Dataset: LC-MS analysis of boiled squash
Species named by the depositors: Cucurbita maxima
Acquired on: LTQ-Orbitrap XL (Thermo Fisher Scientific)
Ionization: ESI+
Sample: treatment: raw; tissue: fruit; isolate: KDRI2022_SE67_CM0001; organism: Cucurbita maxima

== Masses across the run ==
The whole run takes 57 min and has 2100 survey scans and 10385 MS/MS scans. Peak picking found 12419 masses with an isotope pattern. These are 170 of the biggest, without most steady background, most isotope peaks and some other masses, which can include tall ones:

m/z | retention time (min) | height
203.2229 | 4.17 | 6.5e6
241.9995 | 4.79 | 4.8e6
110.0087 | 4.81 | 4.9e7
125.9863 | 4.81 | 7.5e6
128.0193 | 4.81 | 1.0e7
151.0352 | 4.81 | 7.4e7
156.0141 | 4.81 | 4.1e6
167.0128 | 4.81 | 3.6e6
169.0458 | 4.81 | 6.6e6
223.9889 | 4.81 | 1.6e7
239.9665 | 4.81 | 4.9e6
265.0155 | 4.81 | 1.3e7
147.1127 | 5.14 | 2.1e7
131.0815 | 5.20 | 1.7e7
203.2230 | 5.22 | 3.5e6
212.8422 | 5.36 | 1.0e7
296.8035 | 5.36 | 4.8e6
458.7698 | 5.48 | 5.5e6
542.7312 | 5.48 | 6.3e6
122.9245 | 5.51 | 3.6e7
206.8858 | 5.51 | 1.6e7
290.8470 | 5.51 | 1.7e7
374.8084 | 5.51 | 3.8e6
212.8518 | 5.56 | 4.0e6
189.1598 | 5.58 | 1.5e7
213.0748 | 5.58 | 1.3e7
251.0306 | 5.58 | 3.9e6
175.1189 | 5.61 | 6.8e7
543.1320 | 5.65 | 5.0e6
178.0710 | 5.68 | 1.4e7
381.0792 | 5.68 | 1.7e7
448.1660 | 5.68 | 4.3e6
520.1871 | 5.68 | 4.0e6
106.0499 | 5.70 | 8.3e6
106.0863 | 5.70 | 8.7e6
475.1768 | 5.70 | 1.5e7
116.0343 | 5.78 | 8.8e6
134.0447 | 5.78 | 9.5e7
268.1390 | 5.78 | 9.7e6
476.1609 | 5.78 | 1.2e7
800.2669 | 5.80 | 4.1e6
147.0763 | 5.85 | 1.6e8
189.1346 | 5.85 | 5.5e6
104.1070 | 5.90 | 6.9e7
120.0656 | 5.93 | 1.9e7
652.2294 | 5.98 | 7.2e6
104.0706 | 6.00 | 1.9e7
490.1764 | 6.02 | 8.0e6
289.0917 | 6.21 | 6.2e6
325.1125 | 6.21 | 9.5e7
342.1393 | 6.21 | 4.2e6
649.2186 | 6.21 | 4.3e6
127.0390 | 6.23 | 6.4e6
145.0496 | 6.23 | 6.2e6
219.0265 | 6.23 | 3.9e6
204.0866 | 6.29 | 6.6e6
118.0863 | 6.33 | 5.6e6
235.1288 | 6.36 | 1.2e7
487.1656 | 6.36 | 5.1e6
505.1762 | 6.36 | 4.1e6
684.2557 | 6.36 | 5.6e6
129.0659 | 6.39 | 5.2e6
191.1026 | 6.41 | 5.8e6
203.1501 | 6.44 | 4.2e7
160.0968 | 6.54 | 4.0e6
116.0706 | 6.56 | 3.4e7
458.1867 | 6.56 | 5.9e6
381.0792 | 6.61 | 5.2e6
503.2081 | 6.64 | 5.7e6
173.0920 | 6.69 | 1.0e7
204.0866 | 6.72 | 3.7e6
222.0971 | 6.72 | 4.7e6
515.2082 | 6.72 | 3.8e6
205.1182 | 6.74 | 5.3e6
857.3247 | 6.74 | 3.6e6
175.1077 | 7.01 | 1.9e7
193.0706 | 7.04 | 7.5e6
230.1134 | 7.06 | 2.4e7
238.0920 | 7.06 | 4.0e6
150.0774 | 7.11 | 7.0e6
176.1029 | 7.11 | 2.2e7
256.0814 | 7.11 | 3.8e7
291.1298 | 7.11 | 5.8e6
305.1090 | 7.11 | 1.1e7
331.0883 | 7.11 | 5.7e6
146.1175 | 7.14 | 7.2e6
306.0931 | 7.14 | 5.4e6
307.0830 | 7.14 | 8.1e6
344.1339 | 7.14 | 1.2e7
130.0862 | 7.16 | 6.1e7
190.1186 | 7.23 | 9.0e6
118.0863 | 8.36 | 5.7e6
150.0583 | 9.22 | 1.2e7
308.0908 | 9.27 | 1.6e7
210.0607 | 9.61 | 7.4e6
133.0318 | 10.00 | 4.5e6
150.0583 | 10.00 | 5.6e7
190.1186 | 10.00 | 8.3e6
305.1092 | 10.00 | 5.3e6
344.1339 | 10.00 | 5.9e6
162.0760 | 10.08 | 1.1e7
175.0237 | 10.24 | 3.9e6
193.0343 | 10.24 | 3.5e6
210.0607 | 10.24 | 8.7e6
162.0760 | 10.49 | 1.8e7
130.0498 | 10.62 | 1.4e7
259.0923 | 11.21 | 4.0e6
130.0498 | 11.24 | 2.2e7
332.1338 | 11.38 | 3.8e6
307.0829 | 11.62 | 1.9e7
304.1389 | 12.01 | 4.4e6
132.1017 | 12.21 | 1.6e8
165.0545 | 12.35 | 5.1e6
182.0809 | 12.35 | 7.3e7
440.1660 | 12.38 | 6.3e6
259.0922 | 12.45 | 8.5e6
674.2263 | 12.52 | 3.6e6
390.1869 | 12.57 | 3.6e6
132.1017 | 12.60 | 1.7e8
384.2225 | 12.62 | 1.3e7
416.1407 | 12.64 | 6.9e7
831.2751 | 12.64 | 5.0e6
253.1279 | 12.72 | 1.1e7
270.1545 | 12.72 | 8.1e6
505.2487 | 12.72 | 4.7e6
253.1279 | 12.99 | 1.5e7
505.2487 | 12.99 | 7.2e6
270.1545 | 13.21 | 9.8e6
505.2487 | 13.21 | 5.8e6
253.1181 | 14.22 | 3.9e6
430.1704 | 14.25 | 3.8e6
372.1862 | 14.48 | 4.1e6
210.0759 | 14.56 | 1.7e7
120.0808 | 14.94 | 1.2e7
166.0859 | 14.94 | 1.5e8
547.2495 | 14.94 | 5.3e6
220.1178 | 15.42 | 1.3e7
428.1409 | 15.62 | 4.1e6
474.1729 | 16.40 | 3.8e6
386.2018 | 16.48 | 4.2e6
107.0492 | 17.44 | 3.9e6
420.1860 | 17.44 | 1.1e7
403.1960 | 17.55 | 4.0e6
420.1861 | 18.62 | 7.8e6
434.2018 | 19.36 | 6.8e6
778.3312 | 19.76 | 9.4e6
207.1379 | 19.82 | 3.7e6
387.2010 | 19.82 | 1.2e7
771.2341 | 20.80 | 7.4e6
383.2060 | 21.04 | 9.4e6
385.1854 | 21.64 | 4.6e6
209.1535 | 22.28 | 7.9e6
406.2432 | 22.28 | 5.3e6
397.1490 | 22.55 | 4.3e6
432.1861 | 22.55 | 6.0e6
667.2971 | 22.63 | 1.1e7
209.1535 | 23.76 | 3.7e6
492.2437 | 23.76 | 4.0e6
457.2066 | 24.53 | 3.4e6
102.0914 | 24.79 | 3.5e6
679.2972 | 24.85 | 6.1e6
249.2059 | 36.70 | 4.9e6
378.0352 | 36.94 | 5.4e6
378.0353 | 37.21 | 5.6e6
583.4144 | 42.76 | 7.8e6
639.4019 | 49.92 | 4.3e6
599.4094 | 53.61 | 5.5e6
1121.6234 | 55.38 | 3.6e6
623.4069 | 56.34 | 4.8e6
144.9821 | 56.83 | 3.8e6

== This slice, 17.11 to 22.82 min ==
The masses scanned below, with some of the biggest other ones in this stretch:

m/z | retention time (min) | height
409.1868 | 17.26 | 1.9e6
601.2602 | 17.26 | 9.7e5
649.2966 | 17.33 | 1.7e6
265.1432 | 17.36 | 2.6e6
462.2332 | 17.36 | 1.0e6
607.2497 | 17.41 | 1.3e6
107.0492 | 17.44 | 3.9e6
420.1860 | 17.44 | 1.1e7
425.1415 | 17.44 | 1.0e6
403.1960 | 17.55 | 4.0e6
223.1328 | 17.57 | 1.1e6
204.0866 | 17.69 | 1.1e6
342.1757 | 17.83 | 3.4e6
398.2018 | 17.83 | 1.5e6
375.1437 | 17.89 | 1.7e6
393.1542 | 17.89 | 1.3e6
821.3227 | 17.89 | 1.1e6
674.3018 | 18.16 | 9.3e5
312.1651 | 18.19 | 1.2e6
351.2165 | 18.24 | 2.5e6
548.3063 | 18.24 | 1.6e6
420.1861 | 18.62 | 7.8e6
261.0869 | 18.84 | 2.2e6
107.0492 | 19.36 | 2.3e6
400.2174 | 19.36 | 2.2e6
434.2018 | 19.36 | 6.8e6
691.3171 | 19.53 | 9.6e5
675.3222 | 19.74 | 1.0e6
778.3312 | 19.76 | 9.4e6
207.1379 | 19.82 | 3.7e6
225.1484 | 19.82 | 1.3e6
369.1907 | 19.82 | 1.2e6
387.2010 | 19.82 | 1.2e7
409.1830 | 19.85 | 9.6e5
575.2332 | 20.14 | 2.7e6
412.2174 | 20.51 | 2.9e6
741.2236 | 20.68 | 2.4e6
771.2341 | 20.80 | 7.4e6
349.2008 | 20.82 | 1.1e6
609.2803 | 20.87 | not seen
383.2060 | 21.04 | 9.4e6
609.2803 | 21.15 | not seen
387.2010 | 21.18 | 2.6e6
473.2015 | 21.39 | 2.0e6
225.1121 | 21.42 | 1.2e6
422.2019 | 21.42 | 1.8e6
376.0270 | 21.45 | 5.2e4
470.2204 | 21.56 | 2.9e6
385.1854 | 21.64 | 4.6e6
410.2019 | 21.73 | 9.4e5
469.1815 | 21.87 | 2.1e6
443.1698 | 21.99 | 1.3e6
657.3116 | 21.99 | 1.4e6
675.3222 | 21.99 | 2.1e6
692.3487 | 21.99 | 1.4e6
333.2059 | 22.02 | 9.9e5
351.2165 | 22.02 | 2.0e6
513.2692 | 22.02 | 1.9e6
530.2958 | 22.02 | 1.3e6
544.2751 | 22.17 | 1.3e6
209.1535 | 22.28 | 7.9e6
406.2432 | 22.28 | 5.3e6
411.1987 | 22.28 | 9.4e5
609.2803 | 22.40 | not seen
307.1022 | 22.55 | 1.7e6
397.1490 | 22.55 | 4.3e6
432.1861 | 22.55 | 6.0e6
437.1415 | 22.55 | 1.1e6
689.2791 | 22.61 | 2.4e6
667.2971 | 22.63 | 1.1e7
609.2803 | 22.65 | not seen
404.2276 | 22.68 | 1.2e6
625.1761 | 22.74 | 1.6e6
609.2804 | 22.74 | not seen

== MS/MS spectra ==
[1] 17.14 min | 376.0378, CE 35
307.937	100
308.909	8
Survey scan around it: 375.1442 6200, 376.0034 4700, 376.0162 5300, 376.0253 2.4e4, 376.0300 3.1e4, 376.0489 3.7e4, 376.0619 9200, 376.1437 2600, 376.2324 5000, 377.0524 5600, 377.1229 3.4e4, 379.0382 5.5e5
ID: Tentative composition C15H17Cl3N3O2+. This scan alone may not settle the call. Much of the strong signal is not assigned to this ion.

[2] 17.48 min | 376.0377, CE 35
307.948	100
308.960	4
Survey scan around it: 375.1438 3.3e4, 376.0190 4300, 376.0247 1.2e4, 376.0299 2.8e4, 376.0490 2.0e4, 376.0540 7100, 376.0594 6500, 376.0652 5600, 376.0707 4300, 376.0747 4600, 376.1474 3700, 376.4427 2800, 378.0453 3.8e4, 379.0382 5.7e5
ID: Ion formula C15H17Cl3N3O2+; adduct and structure open. This scan alone may not settle the call. Much of the strong signal is not assigned to this ion.

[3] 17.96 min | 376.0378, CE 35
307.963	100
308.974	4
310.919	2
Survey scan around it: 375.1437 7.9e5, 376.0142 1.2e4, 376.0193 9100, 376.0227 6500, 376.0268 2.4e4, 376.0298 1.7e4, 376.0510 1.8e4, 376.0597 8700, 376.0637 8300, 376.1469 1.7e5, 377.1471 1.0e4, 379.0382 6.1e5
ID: Reads as inorganic or metal-containing ion. This scan alone may not settle the call. (p = 0.78)

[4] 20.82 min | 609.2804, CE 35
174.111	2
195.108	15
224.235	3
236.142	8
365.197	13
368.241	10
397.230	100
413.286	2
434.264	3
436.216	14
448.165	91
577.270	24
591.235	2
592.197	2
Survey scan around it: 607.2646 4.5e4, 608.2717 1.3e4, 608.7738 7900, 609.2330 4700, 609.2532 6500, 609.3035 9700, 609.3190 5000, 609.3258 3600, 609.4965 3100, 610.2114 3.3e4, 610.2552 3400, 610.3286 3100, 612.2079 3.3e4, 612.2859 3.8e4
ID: Tentative composition C33H41N2O9+. This scan alone may not settle the call.

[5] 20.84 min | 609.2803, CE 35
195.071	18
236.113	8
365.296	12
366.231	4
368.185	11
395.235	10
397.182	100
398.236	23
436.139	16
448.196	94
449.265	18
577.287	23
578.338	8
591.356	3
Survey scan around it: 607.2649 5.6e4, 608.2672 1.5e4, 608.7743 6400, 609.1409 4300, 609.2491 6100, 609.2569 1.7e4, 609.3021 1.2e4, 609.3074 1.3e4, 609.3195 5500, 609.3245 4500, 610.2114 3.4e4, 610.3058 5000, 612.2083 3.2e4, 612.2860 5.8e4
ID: [M+H]+ of C33H40N2O9; best candidate, uncertain: Reserpine, COC(=O)C1C2CC3c4[nH]c5cc(OC)ccc5c4CCN3CC2CC(OC(=O)c2cc(OC)c(OC)c(OC)c2)C1OC. This scan alone may not settle the call. (p = 0.57).
Peaks: m/z 236.113 C9H18NO6+; m/z 365.296 C25H37N2+; m/z 368.185 C22H26NO4+; m/z 436.139 C24H22NO7+; m/z 448.196 C23H30NO8+
Candidates for C33H40N2O9 [M+H]+, with the chance of each: Reserpine, COC(=O)C1C2CC3c4[nH]c5cc(OC)ccc5c4CCN3CC2CC(OC(=O)c2cc(OC)c(OC)c(OC)c2)C1OC, p=57%; Methoserpidine, COC(=O)C1C2CC3c4[nH]c5ccc(OC)cc5c4CCN3CC2CC(OC(=O)c2cc(OC)c(OC)c(OC)c2)C1OC, p=11%; none of these, p=32%

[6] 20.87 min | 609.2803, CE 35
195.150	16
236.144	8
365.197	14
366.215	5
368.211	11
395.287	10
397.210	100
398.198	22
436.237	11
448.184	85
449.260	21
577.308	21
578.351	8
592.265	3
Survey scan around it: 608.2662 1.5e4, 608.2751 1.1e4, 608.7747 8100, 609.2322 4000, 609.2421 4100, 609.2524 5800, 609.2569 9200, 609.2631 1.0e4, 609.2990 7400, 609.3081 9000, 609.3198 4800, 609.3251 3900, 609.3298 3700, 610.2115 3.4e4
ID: [M+H]+ of C33H40N2O9; best candidate, uncertain: Reserpine, COC(=O)C1C2CC3c4[nH]c5cc(OC)ccc5c4CCN3CC2CC(OC(=O)c2cc(OC)c(OC)c(OC)c2)C1OC. (p = 0.56).
Peaks: m/z 195.150 C11H19N2O+; m/z 236.144 C17H18N+; m/z 365.197 C20H29O6+; m/z 397.210 C23H29N2O4+; m/z 398.198 C23H28NO5+
Candidates for C33H40N2O9 [M+H]+, with the chance of each: Reserpine, COC(=O)C1C2CC3c4[nH]c5cc(OC)ccc5c4CCN3CC2CC(OC(=O)c2cc(OC)c(OC)c(OC)c2)C1OC, p=56%; Methoserpidine, COC(=O)C1C2CC3c4[nH]c5ccc(OC)cc5c4CCN3CC2CC(OC(=O)c2cc(OC)c(OC)c(OC)c2)C1OC, p=23%; none of these, p=21%

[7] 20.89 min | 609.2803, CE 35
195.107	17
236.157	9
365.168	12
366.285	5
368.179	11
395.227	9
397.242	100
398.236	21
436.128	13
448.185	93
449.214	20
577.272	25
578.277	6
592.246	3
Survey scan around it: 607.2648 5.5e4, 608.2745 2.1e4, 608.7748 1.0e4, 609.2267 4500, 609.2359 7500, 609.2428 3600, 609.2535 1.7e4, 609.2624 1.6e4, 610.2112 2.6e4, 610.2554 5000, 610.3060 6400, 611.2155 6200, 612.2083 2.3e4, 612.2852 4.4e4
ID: Ion formula C33H41N2O9+; adduct and structure open. This scan alone may not settle the call.

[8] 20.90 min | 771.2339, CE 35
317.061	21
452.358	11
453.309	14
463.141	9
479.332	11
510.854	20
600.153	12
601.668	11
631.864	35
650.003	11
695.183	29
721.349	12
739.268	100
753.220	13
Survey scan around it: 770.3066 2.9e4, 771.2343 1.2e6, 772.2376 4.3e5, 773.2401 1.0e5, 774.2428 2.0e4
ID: Tentative composition C34H43O20+. Much of the strong signal is not assigned to this ion.

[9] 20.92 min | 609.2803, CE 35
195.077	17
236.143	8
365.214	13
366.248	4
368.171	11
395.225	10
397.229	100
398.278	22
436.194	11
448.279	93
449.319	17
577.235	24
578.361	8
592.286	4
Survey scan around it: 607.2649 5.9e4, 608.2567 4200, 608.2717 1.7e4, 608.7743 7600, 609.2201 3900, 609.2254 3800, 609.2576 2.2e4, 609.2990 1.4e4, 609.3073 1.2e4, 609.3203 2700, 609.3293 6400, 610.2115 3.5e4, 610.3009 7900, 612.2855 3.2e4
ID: [M+H]+ of C33H40N2O9; best candidate, uncertain: Reserpine, COC(=O)C1C2CC3c4[nH]c5cc(OC)ccc5c4CCN3CC2CC(OC(=O)c2cc(OC)c(OC)c(OC)c2)C1OC. This scan alone may not settle the call. (p = 0.57).
Peaks: m/z 195.077 C9H11N2O3+; m/z 236.143 C17H18N+; m/z 368.171 C18H26NO7+; m/z 397.229 C27H29N2O+; m/z 436.194 C22H30NO8+
Candidates for C33H40N2O9 [M+H]+, with the chance of each: Reserpine, COC(=O)C1C2CC3c4[nH]c5cc(OC)ccc5c4CCN3CC2CC(OC(=O)c2cc(OC)c(OC)c(OC)c2)C1OC, p=57%; Methoserpidine, COC(=O)C1C2CC3c4[nH]c5ccc(OC)cc5c4CCN3CC2CC(OC(=O)c2cc(OC)c(OC)c(OC)c2)C1OC, p=11%; none of these, p=32%

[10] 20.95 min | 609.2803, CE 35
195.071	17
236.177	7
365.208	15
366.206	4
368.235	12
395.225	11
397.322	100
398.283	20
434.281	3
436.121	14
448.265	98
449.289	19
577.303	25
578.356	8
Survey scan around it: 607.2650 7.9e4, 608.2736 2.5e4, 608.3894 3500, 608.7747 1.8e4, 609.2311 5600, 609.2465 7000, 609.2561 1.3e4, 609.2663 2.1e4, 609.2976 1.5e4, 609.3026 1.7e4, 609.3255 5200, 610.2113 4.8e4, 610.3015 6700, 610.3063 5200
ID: Tentative composition C33H41N2O9+.

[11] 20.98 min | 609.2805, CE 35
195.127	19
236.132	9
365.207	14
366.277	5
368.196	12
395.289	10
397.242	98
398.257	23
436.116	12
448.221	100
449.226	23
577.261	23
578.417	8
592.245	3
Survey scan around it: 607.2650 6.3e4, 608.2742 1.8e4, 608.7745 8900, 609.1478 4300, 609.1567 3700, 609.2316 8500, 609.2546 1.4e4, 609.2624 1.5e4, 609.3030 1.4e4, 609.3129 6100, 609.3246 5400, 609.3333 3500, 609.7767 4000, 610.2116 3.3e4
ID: Tentative composition C33H41N2O9+. This scan alone may not settle the call.

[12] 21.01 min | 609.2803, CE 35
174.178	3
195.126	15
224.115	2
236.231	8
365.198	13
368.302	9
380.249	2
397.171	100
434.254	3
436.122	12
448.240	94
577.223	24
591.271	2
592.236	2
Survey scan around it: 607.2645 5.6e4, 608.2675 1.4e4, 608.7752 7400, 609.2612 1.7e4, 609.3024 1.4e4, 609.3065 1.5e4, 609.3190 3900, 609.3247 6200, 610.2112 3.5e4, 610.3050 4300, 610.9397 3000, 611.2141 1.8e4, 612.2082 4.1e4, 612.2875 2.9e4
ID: [M+H]+ of C33H40N2O9; best candidate, uncertain: Reserpine, COC(=O)C1C2CC3c4[nH]c5cc(OC)ccc5c4CCN3CC2CC(OC(=O)c2cc(OC)c(OC)c(OC)c2)C1OC. This scan alone may not settle the call. (p = 0.51).
Peaks: m/z 365.198 C20H29O6+
Candidates for C33H40N2O9 [M+H]+, with the chance of each: Reserpine, COC(=O)C1C2CC3c4[nH]c5cc(OC)ccc5c4CCN3CC2CC(OC(=O)c2cc(OC)c(OC)c(OC)c2)C1OC, p=51%; Methoserpidine, COC(=O)C1C2CC3c4[nH]c5ccc(OC)cc5c4CCN3CC2CC(OC(=O)c2cc(OC)c(OC)c(OC)c2)C1OC, p=21%; none of these, p=28%

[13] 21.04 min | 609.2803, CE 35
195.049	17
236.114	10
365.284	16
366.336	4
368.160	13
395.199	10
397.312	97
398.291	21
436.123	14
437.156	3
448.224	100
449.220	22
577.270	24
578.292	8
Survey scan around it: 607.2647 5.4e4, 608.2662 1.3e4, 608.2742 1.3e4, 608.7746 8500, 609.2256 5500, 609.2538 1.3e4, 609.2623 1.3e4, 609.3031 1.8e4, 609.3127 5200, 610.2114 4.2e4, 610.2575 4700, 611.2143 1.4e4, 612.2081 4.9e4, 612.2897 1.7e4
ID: [M+H]+ of C33H40N2O9; best candidate, uncertain: Reserpine, COC(=O)C1C2CC3c4[nH]c5cc(OC)ccc5c4CCN3CC2CC(OC(=O)c2cc(OC)c(OC)c(OC)c2)C1OC. This scan alone may not settle the call. (p = 0.52).
Peaks: m/z 195.049 C6H11O7+; m/z 236.114 C9H18NO6+; m/z 365.284 C26H37O+
Candidates for C33H40N2O9 [M+H]+, with the chance of each: Reserpine, COC(=O)C1C2CC3c4[nH]c5cc(OC)ccc5c4CCN3CC2CC(OC(=O)c2cc(OC)c(OC)c(OC)c2)C1OC, p=52%; Methoserpidine, COC(=O)C1C2CC3c4[nH]c5ccc(OC)cc5c4CCN3CC2CC(OC(=O)c2cc(OC)c(OC)c(OC)c2)C1OC, p=19%; none of these, p=29%

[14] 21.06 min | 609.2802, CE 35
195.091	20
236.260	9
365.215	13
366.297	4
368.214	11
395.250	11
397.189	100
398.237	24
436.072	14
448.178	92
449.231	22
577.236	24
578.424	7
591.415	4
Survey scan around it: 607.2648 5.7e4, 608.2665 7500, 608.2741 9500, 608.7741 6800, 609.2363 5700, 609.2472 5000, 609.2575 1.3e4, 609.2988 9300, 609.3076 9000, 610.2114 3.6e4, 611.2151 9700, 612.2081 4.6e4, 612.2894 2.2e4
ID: [M+H]+ of C33H40N2O9; a weak lead is Methoserpidine, COC(=O)C1C2CC3c4[nH]c5ccc(OC)cc5c4CCN3CC2CC(OC(=O)c2cc(OC)c(OC)c(OC)c2)C1OC or something close to it. This scan alone may not settle the call. (p = 0.51).
Peaks: m/z 195.091 C13H11N2+; m/z 365.215 C17H33O8+; m/z 448.178 C26H26NO6+

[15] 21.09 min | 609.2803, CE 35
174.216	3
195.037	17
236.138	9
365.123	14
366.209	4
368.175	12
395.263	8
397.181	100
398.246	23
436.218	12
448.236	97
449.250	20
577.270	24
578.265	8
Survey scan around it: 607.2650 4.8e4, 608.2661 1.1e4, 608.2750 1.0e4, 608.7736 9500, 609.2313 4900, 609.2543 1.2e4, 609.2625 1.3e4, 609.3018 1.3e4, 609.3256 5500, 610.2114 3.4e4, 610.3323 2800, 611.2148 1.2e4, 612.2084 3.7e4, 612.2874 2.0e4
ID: [M+H]+ of C33H40N2O9; best candidate, uncertain: Reserpine, COC(=O)C1C2CC3c4[nH]c5cc(OC)ccc5c4CCN3CC2CC(OC(=O)c2cc(OC)c(OC)c(OC)c2)C1OC. This scan alone may not settle the call. (p = 0.51).
Peaks: m/z 365.123 C18H21O8+; m/z 397.181 C27H25O3+; m/z 398.246 C28H32NO+
Candidates for C33H40N2O9 [M+H]+, with the chance of each: Reserpine, COC(=O)C1C2CC3c4[nH]c5cc(OC)ccc5c4CCN3CC2CC(OC(=O)c2cc(OC)c(OC)c(OC)c2)C1OC, p=51%; Methoserpidine, COC(=O)C1C2CC3c4[nH]c5ccc(OC)cc5c4CCN3CC2CC(OC(=O)c2cc(OC)c(OC)c(OC)c2)C1OC, p=21%; none of these, p=28%

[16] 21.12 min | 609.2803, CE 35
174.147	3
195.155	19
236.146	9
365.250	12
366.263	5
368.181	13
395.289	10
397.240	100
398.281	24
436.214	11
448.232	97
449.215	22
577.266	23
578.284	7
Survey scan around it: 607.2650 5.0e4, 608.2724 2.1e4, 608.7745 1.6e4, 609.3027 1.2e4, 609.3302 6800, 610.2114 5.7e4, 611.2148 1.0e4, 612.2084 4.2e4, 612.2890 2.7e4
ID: [M+H]+ of C33H40N2O9; best candidate, uncertain: Reserpine, COC(=O)C1C2CC3c4[nH]c5cc(OC)ccc5c4CCN3CC2CC(OC(=O)c2cc(OC)c(OC)c(OC)c2)C1OC. This scan alone may not settle the call. (p = 0.51).
Peaks: m/z 236.146 C17H18N+; m/z 365.250 C25H33O2+; m/z 436.214 C26H30NO5+; m/z 448.232 C24H34NO7+
Candidates for C33H40N2O9 [M+H]+, with the chance of each: Reserpine, COC(=O)C1C2CC3c4[nH]c5cc(OC)ccc5c4CCN3CC2CC(OC(=O)c2cc(OC)c(OC)c(OC)c2)C1OC, p=51%; Methoserpidine, COC(=O)C1C2CC3c4[nH]c5ccc(OC)cc5c4CCN3CC2CC(OC(=O)c2cc(OC)c(OC)c(OC)c2)C1OC, p=21%; none of these, p=28%

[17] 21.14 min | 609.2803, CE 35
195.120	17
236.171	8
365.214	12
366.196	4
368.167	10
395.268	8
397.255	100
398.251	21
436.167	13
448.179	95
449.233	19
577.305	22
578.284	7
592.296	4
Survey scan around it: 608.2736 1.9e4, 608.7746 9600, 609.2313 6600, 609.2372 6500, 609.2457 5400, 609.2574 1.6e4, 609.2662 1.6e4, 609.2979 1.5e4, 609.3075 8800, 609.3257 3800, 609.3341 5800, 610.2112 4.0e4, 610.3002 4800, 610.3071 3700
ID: Tentative composition C33H41N2O9+. This scan alone may not settle the call.

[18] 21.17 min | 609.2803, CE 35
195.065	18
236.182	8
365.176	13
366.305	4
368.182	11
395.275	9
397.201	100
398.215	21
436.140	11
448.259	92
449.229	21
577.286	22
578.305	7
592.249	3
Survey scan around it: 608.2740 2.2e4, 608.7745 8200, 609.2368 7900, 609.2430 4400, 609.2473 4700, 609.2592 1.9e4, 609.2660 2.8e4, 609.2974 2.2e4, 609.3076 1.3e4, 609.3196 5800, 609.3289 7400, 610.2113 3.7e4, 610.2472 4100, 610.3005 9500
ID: [M+H]+ of C33H40N2O9; best candidate, uncertain: Reserpine, COC(=O)C1C2CC3c4[nH]c5cc(OC)ccc5c4CCN3CC2CC(OC(=O)c2cc(OC)c(OC)c(OC)c2)C1OC. This scan alone may not settle the call. (p = 0.51).
Peaks: m/z 195.065 C10H11O4+; m/z 365.176 C23H25O4+; m/z 395.275 C30H35+; m/z 436.140 C24H22NO7+
Candidates for C33H40N2O9 [M+H]+, with the chance of each: Reserpine, COC(=O)C1C2CC3c4[nH]c5cc(OC)ccc5c4CCN3CC2CC(OC(=O)c2cc(OC)c(OC)c(OC)c2)C1OC, p=51%; Methoserpidine, COC(=O)C1C2CC3c4[nH]c5ccc(OC)cc5c4CCN3CC2CC(OC(=O)c2cc(OC)c(OC)c(OC)c2)C1OC, p=17%; COC(=O)C1=C(OC)C(OC(=O)c2cc(OC)c(OC)c(OC)c2)CC2CN3CCC4c5ccc(OC)cc5NC4C3CC12, p=3%; none of these, p=29%

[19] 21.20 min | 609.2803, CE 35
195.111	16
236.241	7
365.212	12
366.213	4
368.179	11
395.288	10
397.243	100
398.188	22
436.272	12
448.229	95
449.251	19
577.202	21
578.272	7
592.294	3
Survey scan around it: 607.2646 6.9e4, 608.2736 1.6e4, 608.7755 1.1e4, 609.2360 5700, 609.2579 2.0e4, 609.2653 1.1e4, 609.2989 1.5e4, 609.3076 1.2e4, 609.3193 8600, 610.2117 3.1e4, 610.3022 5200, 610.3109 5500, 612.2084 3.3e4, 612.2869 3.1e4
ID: Tentative composition C33H41N2O9+. This scan alone may not settle the call. (p = 0.87).
Peaks: m/z 195.111 C10H15N2O2+; m/z 365.212 C24H29O3+; m/z 398.188 C30H24N+
Candidates for C33H40N2O9 [M+H]+, with the chance of each: Reserpine, COC(=O)C1C2CC3c4[nH]c5cc(OC)ccc5c4CCN3CC2CC(OC(=O)c2cc(OC)c(OC)c(OC)c2)C1OC, p=30%; Methoserpidine, COC(=O)C1C2CC3c4[nH]c5ccc(OC)cc5c4CCN3CC2CC(OC(=O)c2cc(OC)c(OC)c(OC)c2)C1OC, p=16%; COC(=O)C1C2CC3c4[nH]c5cc(CO)ccc5c4CCN3CC2CC(OC(=O)c2cc(OC)c(OC)c(OC)c2)C1OC, p=3%; COC(=O)C1C2CC3C4N=c5cc(OC)ccc5=C4CCN3CC2CC(OC(=O)c2cc(OC)c(OC)c(OC)c2)C1OC, p=3%; none of these, p=48%

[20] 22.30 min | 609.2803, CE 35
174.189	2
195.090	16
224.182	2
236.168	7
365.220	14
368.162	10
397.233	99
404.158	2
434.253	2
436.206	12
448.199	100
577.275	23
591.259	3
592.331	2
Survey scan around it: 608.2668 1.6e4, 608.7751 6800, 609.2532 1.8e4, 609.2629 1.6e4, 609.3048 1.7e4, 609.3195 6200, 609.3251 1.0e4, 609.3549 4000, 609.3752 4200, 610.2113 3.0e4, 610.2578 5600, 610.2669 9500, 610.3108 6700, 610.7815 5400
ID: [M+H]+ of C33H40N2O9; best candidate, uncertain: Reserpine, COC(=O)C1C2CC3c4[nH]c5cc(OC)ccc5c4CCN3CC2CC(OC(=O)c2cc(OC)c(OC)c(OC)c2)C1OC. This scan alone may not settle the call. (p = 0.51).
Peaks: m/z 195.090 C13H11N2+; m/z 397.233 C20H33N2O6+
Candidates for C33H40N2O9 [M+H]+, with the chance of each: Reserpine, COC(=O)C1C2CC3c4[nH]c5cc(OC)ccc5c4CCN3CC2CC(OC(=O)c2cc(OC)c(OC)c(OC)c2)C1OC, p=51%; Methoserpidine, COC(=O)C1C2CC3c4[nH]c5ccc(OC)cc5c4CCN3CC2CC(OC(=O)c2cc(OC)c(OC)c(OC)c2)C1OC, p=9%; none of these, p=40%

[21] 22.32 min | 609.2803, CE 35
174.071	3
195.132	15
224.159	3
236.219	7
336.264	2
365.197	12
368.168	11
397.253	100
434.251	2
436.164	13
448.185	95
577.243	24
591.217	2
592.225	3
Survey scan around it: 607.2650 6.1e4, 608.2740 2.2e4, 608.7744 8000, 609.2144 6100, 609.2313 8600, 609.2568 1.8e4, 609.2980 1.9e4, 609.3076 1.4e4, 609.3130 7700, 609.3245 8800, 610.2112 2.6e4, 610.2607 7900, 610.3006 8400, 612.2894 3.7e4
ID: [M+H]+ of C33H40N2O9; best candidate, uncertain: Reserpine, COC(=O)C1C2CC3c4[nH]c5cc(OC)ccc5c4CCN3CC2CC(OC(=O)c2cc(OC)c(OC)c(OC)c2)C1OC. This scan alone may not settle the call. (p = 0.51).
Peaks: m/z 195.132 C7H19N2O4+; m/z 365.197 C20H29O6+
Candidates for C33H40N2O9 [M+H]+, with the chance of each: Reserpine, COC(=O)C1C2CC3c4[nH]c5cc(OC)ccc5c4CCN3CC2CC(OC(=O)c2cc(OC)c(OC)c(OC)c2)C1OC, p=51%; Methoserpidine, COC(=O)C1C2CC3c4[nH]c5ccc(OC)cc5c4CCN3CC2CC(OC(=O)c2cc(OC)c(OC)c(OC)c2)C1OC, p=19%; COC(=O)C1=C(OC)C(OC(=O)c2cc(OC)c(OC)c(OC)c2)CC2CN3CCC4c5ccc(OC)cc5NC4C3CC12, p=3%; COC(=O)C1C2CC3c4[nH]c5cc(CO)ccc5c4CCN3CC2CC(OC(=O)c2cc(OC)c(OC)c(OC)c2)C1OC, p=3%; none of these, p=24%

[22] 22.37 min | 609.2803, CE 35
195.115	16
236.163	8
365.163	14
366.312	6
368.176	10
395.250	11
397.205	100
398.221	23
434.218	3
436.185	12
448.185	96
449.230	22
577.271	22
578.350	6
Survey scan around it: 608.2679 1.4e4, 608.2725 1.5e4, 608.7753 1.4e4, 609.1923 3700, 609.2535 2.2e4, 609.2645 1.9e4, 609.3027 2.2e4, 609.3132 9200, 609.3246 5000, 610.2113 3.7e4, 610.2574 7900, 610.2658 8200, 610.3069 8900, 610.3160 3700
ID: [M+H]+ of C33H40N2O9; best candidate, uncertain: Reserpine, COC(=O)C1C2CC3c4[nH]c5cc(OC)ccc5c4CCN3CC2CC(OC(=O)c2cc(OC)c(OC)c(OC)c2)C1OC. (p = 0.56).
Peaks: m/z 195.115 C15H15+; m/z 236.163 C14H22NO2+; m/z 395.250 C28H31N2+
Candidates for C33H40N2O9 [M+H]+, with the chance of each: Reserpine, COC(=O)C1C2CC3c4[nH]c5cc(OC)ccc5c4CCN3CC2CC(OC(=O)c2cc(OC)c(OC)c(OC)c2)C1OC, p=56%; none of these, p=44%

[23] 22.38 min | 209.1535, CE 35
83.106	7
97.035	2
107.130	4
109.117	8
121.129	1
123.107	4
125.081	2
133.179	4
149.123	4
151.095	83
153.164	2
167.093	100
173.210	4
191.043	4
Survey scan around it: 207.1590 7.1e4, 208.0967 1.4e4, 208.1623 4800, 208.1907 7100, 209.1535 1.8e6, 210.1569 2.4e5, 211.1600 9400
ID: Tentative composition C13H21O2+. This spectrum alone may not be enough to confirm it. Much of the strong signal is not assigned to this ion.

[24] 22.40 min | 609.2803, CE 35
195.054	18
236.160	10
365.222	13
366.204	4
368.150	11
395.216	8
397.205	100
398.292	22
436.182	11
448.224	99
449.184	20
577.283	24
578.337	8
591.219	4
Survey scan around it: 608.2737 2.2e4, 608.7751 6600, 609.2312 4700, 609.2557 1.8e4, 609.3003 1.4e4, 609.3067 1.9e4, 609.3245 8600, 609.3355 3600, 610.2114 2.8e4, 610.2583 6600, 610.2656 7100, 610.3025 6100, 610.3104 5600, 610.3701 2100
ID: [M+H]+ of C33H40N2O9; best candidate, uncertain: Reserpine, COC(=O)C1C2CC3c4[nH]c5cc(OC)ccc5c4CCN3CC2CC(OC(=O)c2cc(OC)c(OC)c(OC)c2)C1OC. (p = 0.56).
Peaks: m/z 195.054 C12H7N2O+; m/z 365.222 C23H29N2O2+; m/z 366.204 C23H28NO3+; m/z 368.150 C21H22NO5+
Candidates for C33H40N2O9 [M+H]+, with the chance of each: Reserpine, COC(=O)C1C2CC3c4[nH]c5cc(OC)ccc5c4CCN3CC2CC(OC(=O)c2cc(OC)c(OC)c(OC)c2)C1OC, p=56%; Methoserpidine, COC(=O)C1C2CC3c4[nH]c5ccc(OC)cc5c4CCN3CC2CC(OC(=O)c2cc(OC)c(OC)c(OC)c2)C1OC, p=7%; none of these, p=37%

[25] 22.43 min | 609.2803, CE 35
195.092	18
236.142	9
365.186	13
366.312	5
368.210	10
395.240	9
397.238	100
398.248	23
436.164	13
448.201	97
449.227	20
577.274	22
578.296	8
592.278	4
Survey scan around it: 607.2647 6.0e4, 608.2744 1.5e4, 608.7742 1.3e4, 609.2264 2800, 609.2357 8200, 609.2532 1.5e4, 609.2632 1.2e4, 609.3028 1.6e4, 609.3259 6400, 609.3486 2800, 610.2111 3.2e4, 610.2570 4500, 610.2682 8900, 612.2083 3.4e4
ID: [M+H]+ of C33H40N2O9; best candidate, uncertain: Reserpine, COC(=O)C1C2CC3c4[nH]c5cc(OC)ccc5c4CCN3CC2CC(OC(=O)c2cc(OC)c(OC)c(OC)c2)C1OC. (p = 0.58).
Peaks: m/z 195.092 C13H11N2+; m/z 236.142 C17H18N+; m/z 365.186 C22H25N2O3+; m/z 397.238 C25H33O4+; m/z 398.248 C28H32NO+
Candidates for C33H40N2O9 [M+H]+, with the chance of each: Reserpine, COC(=O)C1C2CC3c4[nH]c5cc(OC)ccc5c4CCN3CC2CC(OC(=O)c2cc(OC)c(OC)c(OC)c2)C1OC, p=58%; Methoserpidine, COC(=O)C1C2CC3c4[nH]c5ccc(OC)cc5c4CCN3CC2CC(OC(=O)c2cc(OC)c(OC)c(OC)c2)C1OC, p=27%; none of these, p=15%

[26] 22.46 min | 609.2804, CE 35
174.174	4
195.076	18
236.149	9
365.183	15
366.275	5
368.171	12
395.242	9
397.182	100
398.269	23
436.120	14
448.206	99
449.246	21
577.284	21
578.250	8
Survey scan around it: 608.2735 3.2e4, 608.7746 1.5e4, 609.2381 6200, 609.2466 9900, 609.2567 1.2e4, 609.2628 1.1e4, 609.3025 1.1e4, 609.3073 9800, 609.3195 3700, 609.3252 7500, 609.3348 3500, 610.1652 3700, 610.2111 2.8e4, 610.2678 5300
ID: [M+H]+ of C33H40N2O9; probably Reserpine, COC(=O)C1C2CC3c4[nH]c5cc(OC)ccc5c4CCN3CC2CC(OC(=O)c2cc(OC)c(OC)c(OC)c2)C1OC or a near isomer. This scan alone may not settle the call. (p = 0.78).
Peaks: m/z 195.076 C9H11N2O3+; m/z 236.149 C10H22NO5+; m/z 368.171 C18H26NO7+; m/z 398.269 C25H36NO3+
Candidates for C33H40N2O9 [M+H]+, with the chance of each: Reserpine, COC(=O)C1C2CC3c4[nH]c5cc(OC)ccc5c4CCN3CC2CC(OC(=O)c2cc(OC)c(OC)c(OC)c2)C1OC, p=45%; Methoserpidine, COC(=O)C1C2CC3c4[nH]c5ccc(OC)cc5c4CCN3CC2CC(OC(=O)c2cc(OC)c(OC)c(OC)c2)C1OC, p=19%; COC(=O)C1=C(OC)C(OC(=O)c2cc(OC)c(OC)c(OC)c2)CC2CN3CCC4c5ccc(OC)cc5NC4C3CC12, p=3%; COC(=O)C1C2CC3c4[nH]c5cc(CO)ccc5c4CCN3CC2CC(OC(=O)c2cc(OC)c(OC)c(OC)c2)C1OC, p=3%; none of these, p=30%

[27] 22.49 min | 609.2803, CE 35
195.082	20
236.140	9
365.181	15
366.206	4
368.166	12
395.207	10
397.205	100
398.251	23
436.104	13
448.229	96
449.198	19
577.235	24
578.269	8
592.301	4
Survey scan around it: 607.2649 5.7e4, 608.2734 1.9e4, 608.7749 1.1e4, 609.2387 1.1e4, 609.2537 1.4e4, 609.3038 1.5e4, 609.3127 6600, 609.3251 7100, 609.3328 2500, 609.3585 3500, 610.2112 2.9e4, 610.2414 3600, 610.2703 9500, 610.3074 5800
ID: [M+H]+ of C33H40N2O9; best candidate, uncertain: Reserpine, COC(=O)C1C2CC3c4[nH]c5cc(OC)ccc5c4CCN3CC2CC(OC(=O)c2cc(OC)c(OC)c(OC)c2)C1OC. (p = 0.56).
Peaks: m/z 365.181 C16H29O9+; m/z 368.166 C25H22NO2+; m/z 395.207 C21H31O7+; m/z 436.104 C23H18NO8+; m/z 449.198 C27H29O6+
Candidates for C33H40N2O9 [M+H]+, with the chance of each: Reserpine, COC(=O)C1C2CC3c4[nH]c5cc(OC)ccc5c4CCN3CC2CC(OC(=O)c2cc(OC)c(OC)c(OC)c2)C1OC, p=56%; Methoserpidine, COC(=O)C1C2CC3c4[nH]c5ccc(OC)cc5c4CCN3CC2CC(OC(=O)c2cc(OC)c(OC)c(OC)c2)C1OC, p=15%; none of these, p=29%

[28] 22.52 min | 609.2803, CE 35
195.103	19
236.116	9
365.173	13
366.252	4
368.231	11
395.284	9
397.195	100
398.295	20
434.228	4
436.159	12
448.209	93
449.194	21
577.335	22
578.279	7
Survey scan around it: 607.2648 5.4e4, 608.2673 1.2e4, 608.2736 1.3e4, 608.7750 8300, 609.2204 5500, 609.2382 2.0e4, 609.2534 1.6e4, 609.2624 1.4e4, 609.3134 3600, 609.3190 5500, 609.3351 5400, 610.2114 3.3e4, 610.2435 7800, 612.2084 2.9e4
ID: [M+H]+ of C33H40N2O9; best candidate, uncertain: Reserpine, COC(=O)C1C2CC3c4[nH]c5cc(OC)ccc5c4CCN3CC2CC(OC(=O)c2cc(OC)c(OC)c(OC)c2)C1OC. This scan alone may not settle the call. (p = 0.52).
Peaks: m/z 195.103 C11H15O3+; m/z 436.159 C21H26NO9+
Candidates for C33H40N2O9 [M+H]+, with the chance of each: Reserpine, COC(=O)C1C2CC3c4[nH]c5cc(OC)ccc5c4CCN3CC2CC(OC(=O)c2cc(OC)c(OC)c(OC)c2)C1OC, p=52%; Methoserpidine, COC(=O)C1C2CC3c4[nH]c5ccc(OC)cc5c4CCN3CC2CC(OC(=O)c2cc(OC)c(OC)c(OC)c2)C1OC, p=10%; none of these, p=38%

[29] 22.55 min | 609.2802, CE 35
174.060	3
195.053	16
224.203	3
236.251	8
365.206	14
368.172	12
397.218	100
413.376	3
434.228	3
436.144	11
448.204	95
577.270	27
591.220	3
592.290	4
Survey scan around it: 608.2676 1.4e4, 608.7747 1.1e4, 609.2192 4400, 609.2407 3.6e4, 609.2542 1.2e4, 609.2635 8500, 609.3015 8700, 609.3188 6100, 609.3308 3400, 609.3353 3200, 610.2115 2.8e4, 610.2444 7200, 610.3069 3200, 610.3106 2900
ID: Tentative composition C33H41N2O9+. (p = 0.65).
Peaks: m/z 365.206 C19H29N2O5+; m/z 368.172 C18H26NO7+

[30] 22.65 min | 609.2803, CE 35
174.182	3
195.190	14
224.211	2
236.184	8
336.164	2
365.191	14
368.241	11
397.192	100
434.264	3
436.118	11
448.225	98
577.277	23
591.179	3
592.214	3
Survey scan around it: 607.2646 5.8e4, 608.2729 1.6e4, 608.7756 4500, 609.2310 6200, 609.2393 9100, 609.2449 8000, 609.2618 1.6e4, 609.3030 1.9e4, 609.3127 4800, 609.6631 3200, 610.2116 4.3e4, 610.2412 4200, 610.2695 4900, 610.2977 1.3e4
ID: [M+H]+ of C33H40N2O9; best candidate, uncertain: Reserpine, COC(=O)C1C2CC3c4[nH]c5cc(OC)ccc5c4CCN3CC2CC(OC(=O)c2cc(OC)c(OC)c(OC)c2)C1OC. This scan alone may not settle the call. (p = 0.52).
Peaks: m/z 236.184 C11H26NO4+; m/z 448.225 C31H30NO2+
Candidates for C33H40N2O9 [M+H]+, with the chance of each: Reserpine, COC(=O)C1C2CC3c4[nH]c5cc(OC)ccc5c4CCN3CC2CC(OC(=O)c2cc(OC)c(OC)c(OC)c2)C1OC, p=52%; Methoserpidine, COC(=O)C1C2CC3c4[nH]c5ccc(OC)cc5c4CCN3CC2CC(OC(=O)c2cc(OC)c(OC)c(OC)c2)C1OC, p=19%; none of these, p=29%

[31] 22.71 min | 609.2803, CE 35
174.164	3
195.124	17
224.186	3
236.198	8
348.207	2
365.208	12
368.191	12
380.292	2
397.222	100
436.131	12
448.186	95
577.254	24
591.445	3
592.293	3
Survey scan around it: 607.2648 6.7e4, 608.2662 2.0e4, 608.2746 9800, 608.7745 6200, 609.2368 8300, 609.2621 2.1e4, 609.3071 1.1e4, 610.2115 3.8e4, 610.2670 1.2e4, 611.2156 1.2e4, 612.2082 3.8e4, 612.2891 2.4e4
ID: [M+H]+ of C33H40N2O9; probably Reserpine, COC(=O)C1C2CC3c4[nH]c5cc(OC)ccc5c4CCN3CC2CC(OC(=O)c2cc(OC)c(OC)c(OC)c2)C1OC or a near isomer. This scan alone may not settle the call. (p = 0.79).
Peaks: m/z 195.124 C8H19O5+; m/z 368.191 C15H30NO9+; m/z 577.254 C32H37N2O8+ (CH4O lost)
Candidates for C33H40N2O9 [M+H]+, with the chance of each: Reserpine, COC(=O)C1C2CC3c4[nH]c5cc(OC)ccc5c4CCN3CC2CC(OC(=O)c2cc(OC)c(OC)c(OC)c2)C1OC, p=13%; Methoserpidine, COC(=O)C1C2CC3c4[nH]c5ccc(OC)cc5c4CCN3CC2CC(OC(=O)c2cc(OC)c(OC)c(OC)c2)C1OC, p=7%; none of these, p=80%

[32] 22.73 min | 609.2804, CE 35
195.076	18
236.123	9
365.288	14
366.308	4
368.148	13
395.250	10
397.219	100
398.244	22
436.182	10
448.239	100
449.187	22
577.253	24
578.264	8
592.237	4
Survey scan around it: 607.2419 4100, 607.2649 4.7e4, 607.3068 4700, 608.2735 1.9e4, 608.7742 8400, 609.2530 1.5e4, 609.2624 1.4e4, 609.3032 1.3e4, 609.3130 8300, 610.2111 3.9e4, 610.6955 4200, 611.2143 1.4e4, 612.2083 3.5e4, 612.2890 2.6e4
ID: [M+H]+ of C33H40N2O9; best candidate, uncertain: Reserpine, COC(=O)C1C2CC3c4[nH]c5cc(OC)ccc5c4CCN3CC2CC(OC(=O)c2cc(OC)c(OC)c(OC)c2)C1OC. (p = 0.56).
Peaks: m/z 195.076 C9H11N2O3+; m/z 368.148 C21H22NO5+; m/z 449.187 C22H29N2O8+; m/z 577.253 C32H37N2O8+ (CH4O lost)
Candidates for C33H40N2O9 [M+H]+, with the chance of each: Reserpine, COC(=O)C1C2CC3c4[nH]c5cc(OC)ccc5c4CCN3CC2CC(OC(=O)c2cc(OC)c(OC)c(OC)c2)C1OC, p=56%; Methoserpidine, COC(=O)C1C2CC3c4[nH]c5ccc(OC)cc5c4CCN3CC2CC(OC(=O)c2cc(OC)c(OC)c(OC)c2)C1OC, p=24%; none of these, p=20%

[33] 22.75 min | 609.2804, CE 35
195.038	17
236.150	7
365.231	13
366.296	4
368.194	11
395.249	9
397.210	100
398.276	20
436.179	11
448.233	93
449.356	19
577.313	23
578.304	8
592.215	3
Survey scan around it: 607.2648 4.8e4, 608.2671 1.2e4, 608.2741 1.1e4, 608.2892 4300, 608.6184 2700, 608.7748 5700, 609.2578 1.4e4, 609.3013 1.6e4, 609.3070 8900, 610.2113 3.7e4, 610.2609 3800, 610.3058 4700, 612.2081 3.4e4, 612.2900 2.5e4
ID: [M+H]+ of C33H40N2O9; best candidate, uncertain: Reserpine, COC(=O)C1C2CC3c4[nH]c5cc(OC)ccc5c4CCN3CC2CC(OC(=O)c2cc(OC)c(OC)c(OC)c2)C1OC. (p = 0.56).
Peaks: m/z 236.150 C10H22NO5+; m/z 395.249 C28H31N2+; m/z 397.210 C23H29N2O4+; m/z 436.179 C25H26NO6+; m/z 448.233 C24H34NO7+
Candidates for C33H40N2O9 [M+H]+, with the chance of each: Reserpine, COC(=O)C1C2CC3c4[nH]c5cc(OC)ccc5c4CCN3CC2CC(OC(=O)c2cc(OC)c(OC)c(OC)c2)C1OC, p=56%; Methoserpidine, COC(=O)C1C2CC3c4[nH]c5ccc(OC)cc5c4CCN3CC2CC(OC(=O)c2cc(OC)c(OC)c(OC)c2)C1OC, p=6%; none of these, p=38%

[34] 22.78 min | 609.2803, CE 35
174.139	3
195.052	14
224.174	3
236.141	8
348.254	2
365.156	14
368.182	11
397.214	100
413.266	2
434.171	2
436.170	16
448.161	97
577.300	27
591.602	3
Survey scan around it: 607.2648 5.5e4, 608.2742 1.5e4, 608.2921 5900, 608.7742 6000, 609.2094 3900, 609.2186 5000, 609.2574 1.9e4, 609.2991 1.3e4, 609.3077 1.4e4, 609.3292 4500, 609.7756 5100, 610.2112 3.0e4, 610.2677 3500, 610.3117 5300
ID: [M+H]+ of C33H40N2O9; a weak lead is Reserpine, COC(=O)C1C2CC3c4[nH]c5cc(OC)ccc5c4CCN3CC2CC(OC(=O)c2cc(OC)c(OC)c(OC)c2)C1OC or something close to it. (p = 0.52).
Peaks: m/z 448.161 C22H26NO9+
Candidates for C33H40N2O9 [M+H]+, with the chance of each: Reserpine, COC(=O)C1C2CC3c4[nH]c5cc(OC)ccc5c4CCN3CC2CC(OC(=O)c2cc(OC)c(OC)c(OC)c2)C1OC, p=32%; Methoserpidine, COC(=O)C1C2CC3c4[nH]c5ccc(OC)cc5c4CCN3CC2CC(OC(=O)c2cc(OC)c(OC)c(OC)c2)C1OC, p=9%; none of these, p=59%

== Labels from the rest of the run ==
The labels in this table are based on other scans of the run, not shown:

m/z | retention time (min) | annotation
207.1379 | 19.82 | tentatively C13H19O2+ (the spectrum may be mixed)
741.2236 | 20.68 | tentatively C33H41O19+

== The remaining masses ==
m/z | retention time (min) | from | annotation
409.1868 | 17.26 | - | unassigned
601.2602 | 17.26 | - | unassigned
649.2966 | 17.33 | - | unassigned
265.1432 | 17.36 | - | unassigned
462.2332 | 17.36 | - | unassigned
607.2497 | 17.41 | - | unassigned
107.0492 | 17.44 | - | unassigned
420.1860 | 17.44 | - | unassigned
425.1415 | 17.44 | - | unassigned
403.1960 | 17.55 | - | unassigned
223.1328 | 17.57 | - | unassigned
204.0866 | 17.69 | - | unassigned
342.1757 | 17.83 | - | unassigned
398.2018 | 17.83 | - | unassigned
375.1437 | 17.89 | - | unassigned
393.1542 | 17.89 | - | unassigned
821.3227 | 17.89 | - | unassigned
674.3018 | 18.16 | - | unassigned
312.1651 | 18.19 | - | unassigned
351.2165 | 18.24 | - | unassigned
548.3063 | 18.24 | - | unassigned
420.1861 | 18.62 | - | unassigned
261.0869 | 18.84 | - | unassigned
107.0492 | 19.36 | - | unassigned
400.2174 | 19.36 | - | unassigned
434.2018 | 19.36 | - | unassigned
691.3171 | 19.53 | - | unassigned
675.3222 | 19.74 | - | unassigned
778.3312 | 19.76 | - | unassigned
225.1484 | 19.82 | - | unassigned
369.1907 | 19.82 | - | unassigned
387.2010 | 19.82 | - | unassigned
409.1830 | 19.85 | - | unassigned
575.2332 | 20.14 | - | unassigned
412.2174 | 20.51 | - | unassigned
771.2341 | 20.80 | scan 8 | tentatively C34H43O20+ (the spectrum may be mixed)
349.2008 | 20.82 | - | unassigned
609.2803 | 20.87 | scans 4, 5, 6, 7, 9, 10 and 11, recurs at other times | tentatively Reserpine, C33H40N2O9 [M+H]+, often an added standard (not in the survey scan, so doubtful) (perhaps background, or a peak's tail)
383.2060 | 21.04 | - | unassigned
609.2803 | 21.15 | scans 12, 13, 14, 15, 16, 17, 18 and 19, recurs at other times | tentatively Reserpine, C33H40N2O9 [M+H]+, often an added standard (not in the survey scan, so doubtful) (perhaps background, or a peak's tail)
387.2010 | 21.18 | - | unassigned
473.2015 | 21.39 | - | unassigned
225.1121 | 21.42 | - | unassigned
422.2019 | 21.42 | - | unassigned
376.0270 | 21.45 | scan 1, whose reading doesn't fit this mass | unassigned
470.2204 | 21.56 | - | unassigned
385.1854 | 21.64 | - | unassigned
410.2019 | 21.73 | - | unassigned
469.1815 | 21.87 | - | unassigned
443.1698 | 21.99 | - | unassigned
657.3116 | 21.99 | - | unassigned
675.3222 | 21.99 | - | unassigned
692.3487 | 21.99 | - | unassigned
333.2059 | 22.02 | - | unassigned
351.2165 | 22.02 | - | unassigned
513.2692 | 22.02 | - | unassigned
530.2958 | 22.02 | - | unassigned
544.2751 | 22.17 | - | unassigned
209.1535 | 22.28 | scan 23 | tentatively C13H21O2+ (the spectrum may be mixed)
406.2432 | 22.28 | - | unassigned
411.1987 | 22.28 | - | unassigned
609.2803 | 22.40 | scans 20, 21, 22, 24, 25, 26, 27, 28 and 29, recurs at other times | likely Reserpine or an isomer, C33H40N2O9 [M+H]+, often an added standard (not in the survey scan, so doubtful) (perhaps background, or a peak's tail)
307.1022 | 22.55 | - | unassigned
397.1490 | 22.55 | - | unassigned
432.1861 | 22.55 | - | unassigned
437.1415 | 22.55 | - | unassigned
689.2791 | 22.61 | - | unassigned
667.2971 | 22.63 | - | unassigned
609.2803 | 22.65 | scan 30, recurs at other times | tentatively Reserpine, C33H40N2O9 [M+H]+, often an added standard (not in the survey scan, so doubtful) (perhaps background, or a peak's tail)
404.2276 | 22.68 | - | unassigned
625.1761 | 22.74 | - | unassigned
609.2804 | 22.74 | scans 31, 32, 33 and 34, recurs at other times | likely Reserpine or an isomer, C33H40N2O9 [M+H]+, often an added standard (not in the survey scan, so doubtful) (perhaps background, or a peak's tail)